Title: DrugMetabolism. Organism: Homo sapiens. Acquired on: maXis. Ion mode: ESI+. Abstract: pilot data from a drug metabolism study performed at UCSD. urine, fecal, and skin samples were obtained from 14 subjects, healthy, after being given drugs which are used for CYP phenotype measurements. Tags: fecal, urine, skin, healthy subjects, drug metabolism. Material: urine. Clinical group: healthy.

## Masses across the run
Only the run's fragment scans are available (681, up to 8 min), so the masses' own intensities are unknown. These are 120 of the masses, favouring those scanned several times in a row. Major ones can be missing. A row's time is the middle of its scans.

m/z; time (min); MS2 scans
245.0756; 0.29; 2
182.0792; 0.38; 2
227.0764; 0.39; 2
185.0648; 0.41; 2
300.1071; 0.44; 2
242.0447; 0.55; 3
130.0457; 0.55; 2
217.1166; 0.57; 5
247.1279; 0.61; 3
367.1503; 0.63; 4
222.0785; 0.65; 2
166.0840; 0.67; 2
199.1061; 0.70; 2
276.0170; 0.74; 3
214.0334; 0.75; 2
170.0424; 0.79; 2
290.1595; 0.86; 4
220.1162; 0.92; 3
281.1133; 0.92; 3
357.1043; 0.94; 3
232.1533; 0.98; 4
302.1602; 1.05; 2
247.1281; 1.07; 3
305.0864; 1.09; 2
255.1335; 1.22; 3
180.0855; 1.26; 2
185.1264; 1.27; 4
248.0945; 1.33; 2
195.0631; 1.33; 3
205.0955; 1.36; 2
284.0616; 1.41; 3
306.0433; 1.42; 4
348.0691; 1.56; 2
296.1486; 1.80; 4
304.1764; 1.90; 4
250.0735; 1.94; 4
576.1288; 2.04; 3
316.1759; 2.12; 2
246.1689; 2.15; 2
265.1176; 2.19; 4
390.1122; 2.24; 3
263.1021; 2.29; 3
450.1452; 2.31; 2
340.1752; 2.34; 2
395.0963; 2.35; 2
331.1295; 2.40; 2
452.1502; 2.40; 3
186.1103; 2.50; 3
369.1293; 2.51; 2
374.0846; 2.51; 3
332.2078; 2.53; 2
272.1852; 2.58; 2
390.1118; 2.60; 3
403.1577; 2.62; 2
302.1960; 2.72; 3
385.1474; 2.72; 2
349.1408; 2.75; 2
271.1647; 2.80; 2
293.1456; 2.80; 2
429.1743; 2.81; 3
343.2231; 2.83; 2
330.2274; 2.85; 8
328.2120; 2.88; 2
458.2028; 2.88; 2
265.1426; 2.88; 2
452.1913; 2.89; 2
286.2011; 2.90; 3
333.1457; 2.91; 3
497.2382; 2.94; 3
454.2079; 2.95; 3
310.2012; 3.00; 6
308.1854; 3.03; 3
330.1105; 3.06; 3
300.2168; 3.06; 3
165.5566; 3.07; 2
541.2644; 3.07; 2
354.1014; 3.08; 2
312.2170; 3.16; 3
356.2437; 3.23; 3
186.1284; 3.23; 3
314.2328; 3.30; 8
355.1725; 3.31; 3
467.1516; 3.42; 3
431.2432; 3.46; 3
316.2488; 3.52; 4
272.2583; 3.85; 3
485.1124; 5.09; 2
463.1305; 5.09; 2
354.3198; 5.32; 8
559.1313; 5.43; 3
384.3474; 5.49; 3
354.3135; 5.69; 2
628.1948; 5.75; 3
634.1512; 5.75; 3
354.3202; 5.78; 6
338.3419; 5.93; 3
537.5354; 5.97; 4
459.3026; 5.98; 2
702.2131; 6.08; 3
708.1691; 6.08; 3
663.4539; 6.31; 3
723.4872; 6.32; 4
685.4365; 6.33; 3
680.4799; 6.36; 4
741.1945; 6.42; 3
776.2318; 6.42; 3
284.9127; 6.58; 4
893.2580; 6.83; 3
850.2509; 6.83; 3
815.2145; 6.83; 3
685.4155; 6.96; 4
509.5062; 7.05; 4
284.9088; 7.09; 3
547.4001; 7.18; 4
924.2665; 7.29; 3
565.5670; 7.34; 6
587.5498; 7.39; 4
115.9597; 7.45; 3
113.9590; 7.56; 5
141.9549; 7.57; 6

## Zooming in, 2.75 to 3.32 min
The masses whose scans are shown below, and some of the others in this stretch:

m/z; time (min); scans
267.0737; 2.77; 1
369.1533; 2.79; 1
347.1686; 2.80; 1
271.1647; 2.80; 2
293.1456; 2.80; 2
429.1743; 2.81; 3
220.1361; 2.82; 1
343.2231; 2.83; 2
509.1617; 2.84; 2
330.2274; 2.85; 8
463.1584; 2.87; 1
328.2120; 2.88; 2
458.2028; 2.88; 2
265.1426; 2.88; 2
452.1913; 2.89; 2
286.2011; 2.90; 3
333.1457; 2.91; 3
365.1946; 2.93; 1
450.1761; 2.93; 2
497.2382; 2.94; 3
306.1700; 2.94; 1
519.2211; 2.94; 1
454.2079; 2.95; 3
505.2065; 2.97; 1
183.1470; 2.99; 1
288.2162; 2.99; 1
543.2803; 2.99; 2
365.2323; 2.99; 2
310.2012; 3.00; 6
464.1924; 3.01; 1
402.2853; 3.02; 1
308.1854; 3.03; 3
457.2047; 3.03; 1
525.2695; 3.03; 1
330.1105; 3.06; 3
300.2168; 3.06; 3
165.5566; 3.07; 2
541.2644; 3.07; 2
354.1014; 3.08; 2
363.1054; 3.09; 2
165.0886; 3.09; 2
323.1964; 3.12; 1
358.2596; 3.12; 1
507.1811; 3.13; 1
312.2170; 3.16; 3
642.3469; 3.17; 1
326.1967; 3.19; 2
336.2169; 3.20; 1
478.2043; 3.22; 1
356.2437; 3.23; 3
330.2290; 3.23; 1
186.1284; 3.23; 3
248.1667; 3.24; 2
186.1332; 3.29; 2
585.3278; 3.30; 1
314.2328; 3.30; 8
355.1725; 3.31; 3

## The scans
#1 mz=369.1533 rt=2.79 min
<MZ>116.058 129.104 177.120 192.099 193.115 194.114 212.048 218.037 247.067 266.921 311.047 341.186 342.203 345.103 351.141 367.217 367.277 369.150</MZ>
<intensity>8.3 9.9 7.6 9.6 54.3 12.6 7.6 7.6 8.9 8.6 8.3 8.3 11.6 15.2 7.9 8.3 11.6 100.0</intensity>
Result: The ion is C16H26NaO8+. This scan alone may not settle the call.

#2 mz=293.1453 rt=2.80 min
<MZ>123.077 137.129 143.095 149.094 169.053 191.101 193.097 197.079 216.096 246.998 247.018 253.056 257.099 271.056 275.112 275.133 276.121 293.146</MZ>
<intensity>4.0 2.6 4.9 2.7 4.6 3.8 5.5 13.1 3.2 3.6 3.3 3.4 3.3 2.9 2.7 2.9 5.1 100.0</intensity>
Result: Ion formula probably C13H22N2NaO4+. This scan alone may not settle the call. Estimated probability 0.85.
Peak assignments: 293.146: precursor | 276.121: C13H19NNaO4+ (NH3 lost) | 275.133: C13H20N2NaO3+ (H2O lost) | 193.097: C10H13N2O2+ | 191.101: C7H15N2O4+ (C6H7Na lost)

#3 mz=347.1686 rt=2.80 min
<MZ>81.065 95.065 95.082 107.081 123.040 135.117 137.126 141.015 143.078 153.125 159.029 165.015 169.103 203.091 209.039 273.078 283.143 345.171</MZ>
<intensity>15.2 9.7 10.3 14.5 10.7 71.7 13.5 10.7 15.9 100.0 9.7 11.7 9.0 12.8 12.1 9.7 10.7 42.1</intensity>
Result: Ion formula probably C16H27O8+. Some main peaks are unassigned, so the spectrum may be mixed.

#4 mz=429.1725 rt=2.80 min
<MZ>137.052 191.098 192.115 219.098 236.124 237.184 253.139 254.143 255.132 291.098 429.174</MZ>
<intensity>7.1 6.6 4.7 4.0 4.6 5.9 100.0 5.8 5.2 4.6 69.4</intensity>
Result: The ion is C18H30NaO10+. This scan alone may not settle the call. Estimated probability 0.95.
Peak assignments: 429.174: precursor | 253.139: C12H22NaO4+ (C6H8O6 lost) | 219.098: C11H16NaO3+

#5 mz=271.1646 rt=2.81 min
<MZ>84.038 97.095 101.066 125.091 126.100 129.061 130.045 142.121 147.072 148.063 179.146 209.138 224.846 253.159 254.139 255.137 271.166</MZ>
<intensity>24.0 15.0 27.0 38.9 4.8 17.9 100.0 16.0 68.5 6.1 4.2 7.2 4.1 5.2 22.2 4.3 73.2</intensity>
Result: The ion is C13H23N2O4+. This scan alone may not settle the call. Some main peaks are unassigned, so the spectrum may be mixed.

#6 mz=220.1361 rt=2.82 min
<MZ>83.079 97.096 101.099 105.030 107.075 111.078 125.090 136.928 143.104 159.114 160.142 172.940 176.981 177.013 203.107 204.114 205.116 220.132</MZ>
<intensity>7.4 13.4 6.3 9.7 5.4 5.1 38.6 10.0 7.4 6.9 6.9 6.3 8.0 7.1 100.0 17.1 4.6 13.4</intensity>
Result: Ion formula probably C10H22NO2S+. Another ion of the same compound would help confirm this.

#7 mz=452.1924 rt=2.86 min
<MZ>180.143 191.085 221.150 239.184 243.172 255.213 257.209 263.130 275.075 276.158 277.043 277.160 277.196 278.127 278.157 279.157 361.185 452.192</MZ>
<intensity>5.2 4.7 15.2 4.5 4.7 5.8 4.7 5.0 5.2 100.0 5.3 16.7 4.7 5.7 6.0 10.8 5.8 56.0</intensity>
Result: Ion formula probably C22H30NO9+. This scan alone may not settle the call. Estimated probability 0.70.
Peak assignments: 452.192: precursor | 279.157: C16H23O4+ (C6H7NO5 lost) | 278.157: C12H24NO6+ (C10H6O3 lost) | 277.196: C21H25+ (CH5NO9 lost) | 276.158: C16H22NO3+ (C6H8O6 lost) | 275.075: C11H15O8+ (C11H15NO lost) | 243.172: C17H23O+ | 191.085: C15H11+

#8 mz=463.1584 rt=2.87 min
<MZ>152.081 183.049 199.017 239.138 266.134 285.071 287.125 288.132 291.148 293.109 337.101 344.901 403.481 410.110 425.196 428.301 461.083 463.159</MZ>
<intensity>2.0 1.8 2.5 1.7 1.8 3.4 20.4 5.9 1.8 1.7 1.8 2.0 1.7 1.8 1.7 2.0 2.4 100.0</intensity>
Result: Ion formula probably C21H28NaO10+. This scan alone may not settle the call. Estimated probability 0.77.
Peak assignments: 463.159: precursor | 285.071: C14H14NaO5+ (C7H14O5 lost) | 239.138: C15H20NaO+ | 183.049: C5H11O7+

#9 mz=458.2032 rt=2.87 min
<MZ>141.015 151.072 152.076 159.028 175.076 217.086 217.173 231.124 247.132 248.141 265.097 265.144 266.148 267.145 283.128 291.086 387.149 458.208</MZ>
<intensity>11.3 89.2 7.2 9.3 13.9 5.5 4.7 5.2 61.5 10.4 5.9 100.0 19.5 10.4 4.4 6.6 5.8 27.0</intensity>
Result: Ion C21H32NO10+, likely [M+NH4]+ of C21H28O10; structure open. Estimated probability 0.94. Likely class: Organooxygen compounds.
Peak assignments: 265.144: C15H21O4+ (C6H11NO6 lost) | 248.141: C18H18N+ | 247.132: C15H19O3+ | 217.086: C13H13O3+ | 175.076: C11H11O2+ | 159.028: C6H7O5+
Chance of each structure for C21H28O10 [M+NH4]+: 45% gamma-CEHC glucuronide, Cc1c(OC2OC(C(=O)O)C(O)C(O)C2O)cc2c(c1C)OC(C)(CCC(=O)O)CC2 | 55% none of these

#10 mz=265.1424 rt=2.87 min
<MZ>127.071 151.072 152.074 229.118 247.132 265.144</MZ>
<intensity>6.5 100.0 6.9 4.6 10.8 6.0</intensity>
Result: Ion formula probably C15H21O4+. Some main peaks are unassigned, so the spectrum may be mixed.

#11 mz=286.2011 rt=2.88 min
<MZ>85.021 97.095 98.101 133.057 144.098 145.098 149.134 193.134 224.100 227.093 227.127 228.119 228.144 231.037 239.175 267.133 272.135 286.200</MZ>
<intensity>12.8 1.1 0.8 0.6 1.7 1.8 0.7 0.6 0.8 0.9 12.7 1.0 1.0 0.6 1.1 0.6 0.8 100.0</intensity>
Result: The ion is C15H28NO4+. This scan alone may not settle the call.

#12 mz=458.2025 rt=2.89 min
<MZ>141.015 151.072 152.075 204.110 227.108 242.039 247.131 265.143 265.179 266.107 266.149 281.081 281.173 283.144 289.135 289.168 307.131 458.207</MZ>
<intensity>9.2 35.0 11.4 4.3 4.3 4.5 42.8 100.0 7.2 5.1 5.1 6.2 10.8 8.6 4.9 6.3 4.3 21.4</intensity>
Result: Ion C21H32NO10+, likely [M+NH4]+ of C21H28O10; structure open. Estimated probability 0.91. Likely class: Organooxygen compounds. This scan alone may not settle the call.
Peak assignments: 307.131: C20H19O3+ | 281.173: C16H25O4+ (C5H7NO6 lost) | 265.179: C16H25O3+ (C5H7NO7 lost) | 265.143: C15H21O4+ (C6H11NO6 lost) | 247.131: C15H19O3+ | 227.108: C15H15O2+
Chance of each structure for C21H28O10 [M+NH4]+: 20% gamma-CEHC glucuronide, Cc1c(OC2OC(C(=O)O)C(O)C(O)C2O)cc2c(c1C)OC(C)(CCC(=O)O)CC2 | 80% none of these

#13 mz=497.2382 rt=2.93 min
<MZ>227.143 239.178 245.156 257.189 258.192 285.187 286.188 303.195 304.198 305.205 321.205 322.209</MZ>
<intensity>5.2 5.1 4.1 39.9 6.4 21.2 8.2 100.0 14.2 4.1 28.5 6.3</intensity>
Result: Ion C25H37O10+, likely [M+H]+ of C25H36O10; structure open. Estimated probability 0.87.
Peak assignments: 321.205: C19H29O4+ (C6H8O6 lost) | 303.195: C19H27O3+ (C6H10O7 lost) | 257.189: C18H25O+ | 239.178: C18H23+ | 227.143: C16H19O+
Chance of each structure for C25H36O10 [M+H]+: 12% Atractyligenin 2-glucuronide, C=C1C2CCC3C4(C)CC(OC5OC(C(=O)O)C(O)C(O)C5O)CC(C(=O)O)C4CCC3(C2)C1O | 88% none of these

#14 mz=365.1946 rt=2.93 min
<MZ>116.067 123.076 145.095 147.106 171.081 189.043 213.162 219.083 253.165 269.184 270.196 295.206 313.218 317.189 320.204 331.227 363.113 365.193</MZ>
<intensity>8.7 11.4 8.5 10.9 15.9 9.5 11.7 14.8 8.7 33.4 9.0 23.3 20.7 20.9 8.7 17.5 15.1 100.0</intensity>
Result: Losses from the precursor: CH4S to 317.189. By mass alone: 145.095 C6H13N2O2+.

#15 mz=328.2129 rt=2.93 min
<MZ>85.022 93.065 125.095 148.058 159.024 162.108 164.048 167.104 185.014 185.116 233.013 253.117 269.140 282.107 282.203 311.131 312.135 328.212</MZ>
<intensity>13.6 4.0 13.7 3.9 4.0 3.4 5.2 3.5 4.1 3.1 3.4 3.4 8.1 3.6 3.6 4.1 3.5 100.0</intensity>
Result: Ion formula probably C17H30NO5+. Another ion of the same compound would help confirm this.

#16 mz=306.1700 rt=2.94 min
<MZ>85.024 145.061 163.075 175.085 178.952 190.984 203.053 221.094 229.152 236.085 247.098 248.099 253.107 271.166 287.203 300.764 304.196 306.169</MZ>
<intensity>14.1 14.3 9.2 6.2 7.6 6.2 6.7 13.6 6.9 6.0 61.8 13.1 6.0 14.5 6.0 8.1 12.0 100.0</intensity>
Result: The ion is C17H24NO4+. This scan alone may not settle the call.

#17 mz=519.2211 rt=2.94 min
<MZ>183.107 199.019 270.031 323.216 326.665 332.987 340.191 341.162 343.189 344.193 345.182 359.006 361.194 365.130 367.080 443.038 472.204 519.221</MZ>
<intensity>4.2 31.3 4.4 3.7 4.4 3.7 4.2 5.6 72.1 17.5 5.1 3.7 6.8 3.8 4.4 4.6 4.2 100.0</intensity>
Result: Elutes with scan 13, and together they fit one molecule, C25H36O10, as [M+H]+ there and [M+Na]+ here. The ion is then C25H36NaO10+.
Peak assignments: 361.194: C19H30NaO5+ (C6H6O5 lost) | 323.216: C17H32NaO4+ (C8H4O6 lost) | 199.019: C6H8NaO6+

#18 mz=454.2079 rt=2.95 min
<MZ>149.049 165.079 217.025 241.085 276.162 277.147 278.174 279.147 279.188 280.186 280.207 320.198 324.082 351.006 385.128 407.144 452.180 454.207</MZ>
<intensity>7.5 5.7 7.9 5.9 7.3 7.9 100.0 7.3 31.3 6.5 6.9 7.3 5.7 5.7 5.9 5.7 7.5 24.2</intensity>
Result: Ion C22H32NO9+, likely [M+H]+ of C22H31NO9; structure open. This scan alone may not settle the call. Estimated probability 0.89.
Peak assignments: 454.207: precursor | 280.207: C20H26N+ (C2H6O9 lost) | 278.174: C16H24NO3+ (C6H8O6 lost) | 241.085: C15H13O3+
Chance of each structure for C22H31NO9 [M+H]+: 7% O=C(O)C1OC(Oc2cc(CCCCC(=O)N3CCCCC3)ccc2O)C(O)C(O)C1O (in silico) | 7% O=C(O)C1OC(Oc2ccc(CCCCC(=O)N3CCCCC3)cc2O)C(O)C(O)C1O (in silico) | 86% none of these

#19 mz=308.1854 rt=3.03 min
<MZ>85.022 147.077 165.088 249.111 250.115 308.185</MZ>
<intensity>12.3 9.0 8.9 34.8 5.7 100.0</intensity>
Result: The ion is C17H26NO4+. This scan alone may not settle the call.

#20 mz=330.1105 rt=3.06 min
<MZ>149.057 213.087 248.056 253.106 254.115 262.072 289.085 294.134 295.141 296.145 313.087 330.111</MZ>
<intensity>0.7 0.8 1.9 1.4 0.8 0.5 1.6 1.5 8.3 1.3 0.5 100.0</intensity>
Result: Ion formula probably C16H17ClN5O+. Estimated probability 0.63.
Peak assignments: 330.111: precursor | 294.134: C16H16N5O+ (HCl lost) | 289.085: C14H14ClN4O+ (C2H3N lost) | 262.072: C13H13ClN3O+ (C3H4N2 lost) | 253.106: C14H13N4O+ (C2H4ClN lost) | 248.056: C12H11ClN3O+ (C4H6N2 lost) | 149.057: C4H10ClN4+ (C12H7NO lost)

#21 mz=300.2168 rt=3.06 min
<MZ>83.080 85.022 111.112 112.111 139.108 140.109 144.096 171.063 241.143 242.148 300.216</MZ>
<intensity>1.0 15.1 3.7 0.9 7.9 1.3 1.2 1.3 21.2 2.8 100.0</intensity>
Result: Ion formula probably C16H30NO4+. This scan alone may not settle the call.

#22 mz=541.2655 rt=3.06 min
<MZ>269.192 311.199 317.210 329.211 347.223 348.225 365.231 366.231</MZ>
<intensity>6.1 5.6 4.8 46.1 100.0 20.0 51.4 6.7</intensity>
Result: Ion C27H41O11+, likely [M+H]+ of C27H40O11; structure open. Estimated probability 0.95. Likely class: Steroids and steroid derivatives.
Peak assignments: 365.231: C21H33O5+ (C6H8O6 lost) | 347.223: C21H31O4+ (C6H10O7 lost) | 329.211: C21H29O3+ | 317.210: C20H29O3+ | 311.199: C21H27O2+
Chance of each structure for C27H40O11 [M+H]+: 39% CC12CCC(OC3OC(C(=O)O)C(O)C(O)C3O)CC1CCC1C2C(=O)CC2(C)C1CCC2(O)C(=O)CO | 25% CC12CCC(O)CC1CCC1C2C(=O)CC2(C)C1CCC2(O)C(=O)COC1OC(C(=O)O)C(O)C(O)C1O | 36% none of these

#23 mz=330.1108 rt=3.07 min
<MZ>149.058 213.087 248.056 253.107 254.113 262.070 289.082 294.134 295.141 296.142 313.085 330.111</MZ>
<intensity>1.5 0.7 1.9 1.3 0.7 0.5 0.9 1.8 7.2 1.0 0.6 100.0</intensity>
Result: Ion formula probably C16H17ClN5O+. Estimated probability 0.63.
Peak assignments: 330.111: precursor | 313.085: C16H14ClN4O+ (NH3 lost) | 294.134: C16H16N5O+ (HCl lost) | 289.082: C14H14ClN4O+ (C2H3N lost) | 253.107: C14H13N4O+ (C2H4ClN lost) | 248.056: C12H11ClN3O+ (C4H6N2 lost) | 149.058: C4H10ClN4+ (C12H7NO lost)

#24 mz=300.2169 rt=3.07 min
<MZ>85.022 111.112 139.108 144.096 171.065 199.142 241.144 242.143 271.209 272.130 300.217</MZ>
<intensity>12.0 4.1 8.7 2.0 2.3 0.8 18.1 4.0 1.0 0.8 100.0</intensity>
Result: The ion is C16H30NO4+.

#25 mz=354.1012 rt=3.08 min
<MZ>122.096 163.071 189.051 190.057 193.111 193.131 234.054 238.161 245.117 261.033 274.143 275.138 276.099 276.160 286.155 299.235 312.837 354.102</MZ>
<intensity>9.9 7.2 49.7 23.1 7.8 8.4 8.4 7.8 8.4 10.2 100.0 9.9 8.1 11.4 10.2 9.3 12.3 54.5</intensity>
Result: The ion is C16H20NO6S+. This scan alone may not settle the call.

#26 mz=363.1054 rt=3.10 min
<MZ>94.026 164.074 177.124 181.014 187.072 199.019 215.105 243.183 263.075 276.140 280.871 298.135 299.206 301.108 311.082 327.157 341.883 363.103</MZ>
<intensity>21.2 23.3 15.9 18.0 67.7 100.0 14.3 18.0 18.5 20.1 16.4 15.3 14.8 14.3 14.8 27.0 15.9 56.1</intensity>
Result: Ion formula probably C16H20NaO8+.

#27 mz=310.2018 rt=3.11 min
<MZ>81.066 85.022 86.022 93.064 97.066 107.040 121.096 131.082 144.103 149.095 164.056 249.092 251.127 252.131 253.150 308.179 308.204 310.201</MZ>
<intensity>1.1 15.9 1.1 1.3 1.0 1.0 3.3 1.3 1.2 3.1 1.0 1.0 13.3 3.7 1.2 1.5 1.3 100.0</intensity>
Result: The ion is C17H28NO4+.

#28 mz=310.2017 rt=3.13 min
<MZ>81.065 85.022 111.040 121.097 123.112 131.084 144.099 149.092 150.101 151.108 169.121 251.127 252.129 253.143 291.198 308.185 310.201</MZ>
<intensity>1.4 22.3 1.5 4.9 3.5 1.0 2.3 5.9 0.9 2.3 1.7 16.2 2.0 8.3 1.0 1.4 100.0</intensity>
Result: The ion is C17H28NO4+.

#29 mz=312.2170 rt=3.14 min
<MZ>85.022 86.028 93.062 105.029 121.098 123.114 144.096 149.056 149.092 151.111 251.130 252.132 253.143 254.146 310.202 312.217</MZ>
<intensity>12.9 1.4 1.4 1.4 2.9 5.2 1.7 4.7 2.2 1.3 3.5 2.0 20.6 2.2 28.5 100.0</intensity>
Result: Ion formula probably C17H30NO4+.

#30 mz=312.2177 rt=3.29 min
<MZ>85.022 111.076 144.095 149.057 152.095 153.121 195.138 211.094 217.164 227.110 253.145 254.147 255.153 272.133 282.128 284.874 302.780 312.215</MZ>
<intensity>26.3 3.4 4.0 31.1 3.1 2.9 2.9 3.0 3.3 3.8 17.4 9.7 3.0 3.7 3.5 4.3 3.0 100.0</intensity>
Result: Ion formula probably C17H30NO4+. This scan alone may not settle the call.

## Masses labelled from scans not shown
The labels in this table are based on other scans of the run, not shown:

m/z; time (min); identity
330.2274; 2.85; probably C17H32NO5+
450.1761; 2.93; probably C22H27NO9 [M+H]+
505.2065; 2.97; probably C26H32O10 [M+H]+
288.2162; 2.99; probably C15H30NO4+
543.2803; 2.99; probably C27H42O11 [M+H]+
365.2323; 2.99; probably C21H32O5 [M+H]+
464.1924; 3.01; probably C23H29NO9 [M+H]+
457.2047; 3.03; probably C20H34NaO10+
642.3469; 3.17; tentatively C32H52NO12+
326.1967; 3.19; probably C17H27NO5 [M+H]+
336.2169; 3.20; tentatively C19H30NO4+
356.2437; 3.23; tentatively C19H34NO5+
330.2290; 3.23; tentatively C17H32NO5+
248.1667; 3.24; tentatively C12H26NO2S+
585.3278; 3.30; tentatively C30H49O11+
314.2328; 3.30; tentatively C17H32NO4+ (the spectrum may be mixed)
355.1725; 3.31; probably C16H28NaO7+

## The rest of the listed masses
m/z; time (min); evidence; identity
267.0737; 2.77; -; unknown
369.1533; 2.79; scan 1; probably C16H26NaO8+
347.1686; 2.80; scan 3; tentatively C16H27O8+ (the spectrum may be mixed)
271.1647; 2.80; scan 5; probably C13H23N2O4+ (the spectrum may be mixed)
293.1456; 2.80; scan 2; tentatively C13H22N2NaO4+
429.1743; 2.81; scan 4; probably C18H30NaO10+
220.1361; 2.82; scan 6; tentatively C10H22NO2S+
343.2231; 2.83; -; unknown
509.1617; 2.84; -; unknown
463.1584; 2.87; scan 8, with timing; probably [M+Na]+ of the molecule that gives 458.2028 (C21H28O10)
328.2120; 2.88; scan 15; tentatively C17H30NO5+
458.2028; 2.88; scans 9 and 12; probably C21H28O10 [M+NH4]+
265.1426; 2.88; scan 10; tentatively C15H21O4+ (the spectrum may be mixed)
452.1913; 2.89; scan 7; tentatively C22H30NO9+
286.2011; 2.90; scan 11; probably C15H28NO4+
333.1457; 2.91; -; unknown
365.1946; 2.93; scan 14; unknown
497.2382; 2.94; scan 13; probably C25H36O10 [M+H]+
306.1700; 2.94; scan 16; probably C17H24NO4+
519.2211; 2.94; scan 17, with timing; probably [M+Na]+ of the molecule that gives 497.2382 (C25H36O10)
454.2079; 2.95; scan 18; probably C22H31NO9 [M+H]+
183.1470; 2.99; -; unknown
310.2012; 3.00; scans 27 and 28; probably C17H28NO4+
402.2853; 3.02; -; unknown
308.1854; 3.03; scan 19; probably C17H26NO4+
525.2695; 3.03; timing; probably [M+H-H2O]+ of the molecule that gives 543.2803 (C27H42O11)
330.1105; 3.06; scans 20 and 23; tentatively C16H17ClN5O+
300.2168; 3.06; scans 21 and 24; tentatively C16H30NO4+
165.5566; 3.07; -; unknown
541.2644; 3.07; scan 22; probably C27H40O11 [M+H]+
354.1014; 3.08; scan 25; probably C16H20NO6S+
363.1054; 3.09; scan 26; tentatively C16H20NaO8+
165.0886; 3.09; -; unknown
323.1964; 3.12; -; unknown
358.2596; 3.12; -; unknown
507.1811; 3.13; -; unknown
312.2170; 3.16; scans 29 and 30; tentatively C17H30NO4+
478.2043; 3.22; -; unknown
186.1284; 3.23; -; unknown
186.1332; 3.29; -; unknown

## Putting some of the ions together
- At 2.88 min, 2 masses probably come from one molecule, C21H28O10: 458.2028 [M+NH4]+ and 463.1584 [M+Na]+.
- At 2.94 min, 2 masses probably come from one molecule, C25H36O10: 497.2382 [M+H]+ and 519.2211 [M+Na]+.
- At 2.99 min, 2 masses probably come from one molecule, C27H42O11: 543.2803 [M+H]+ and 525.2695 [M+H-H2O]+.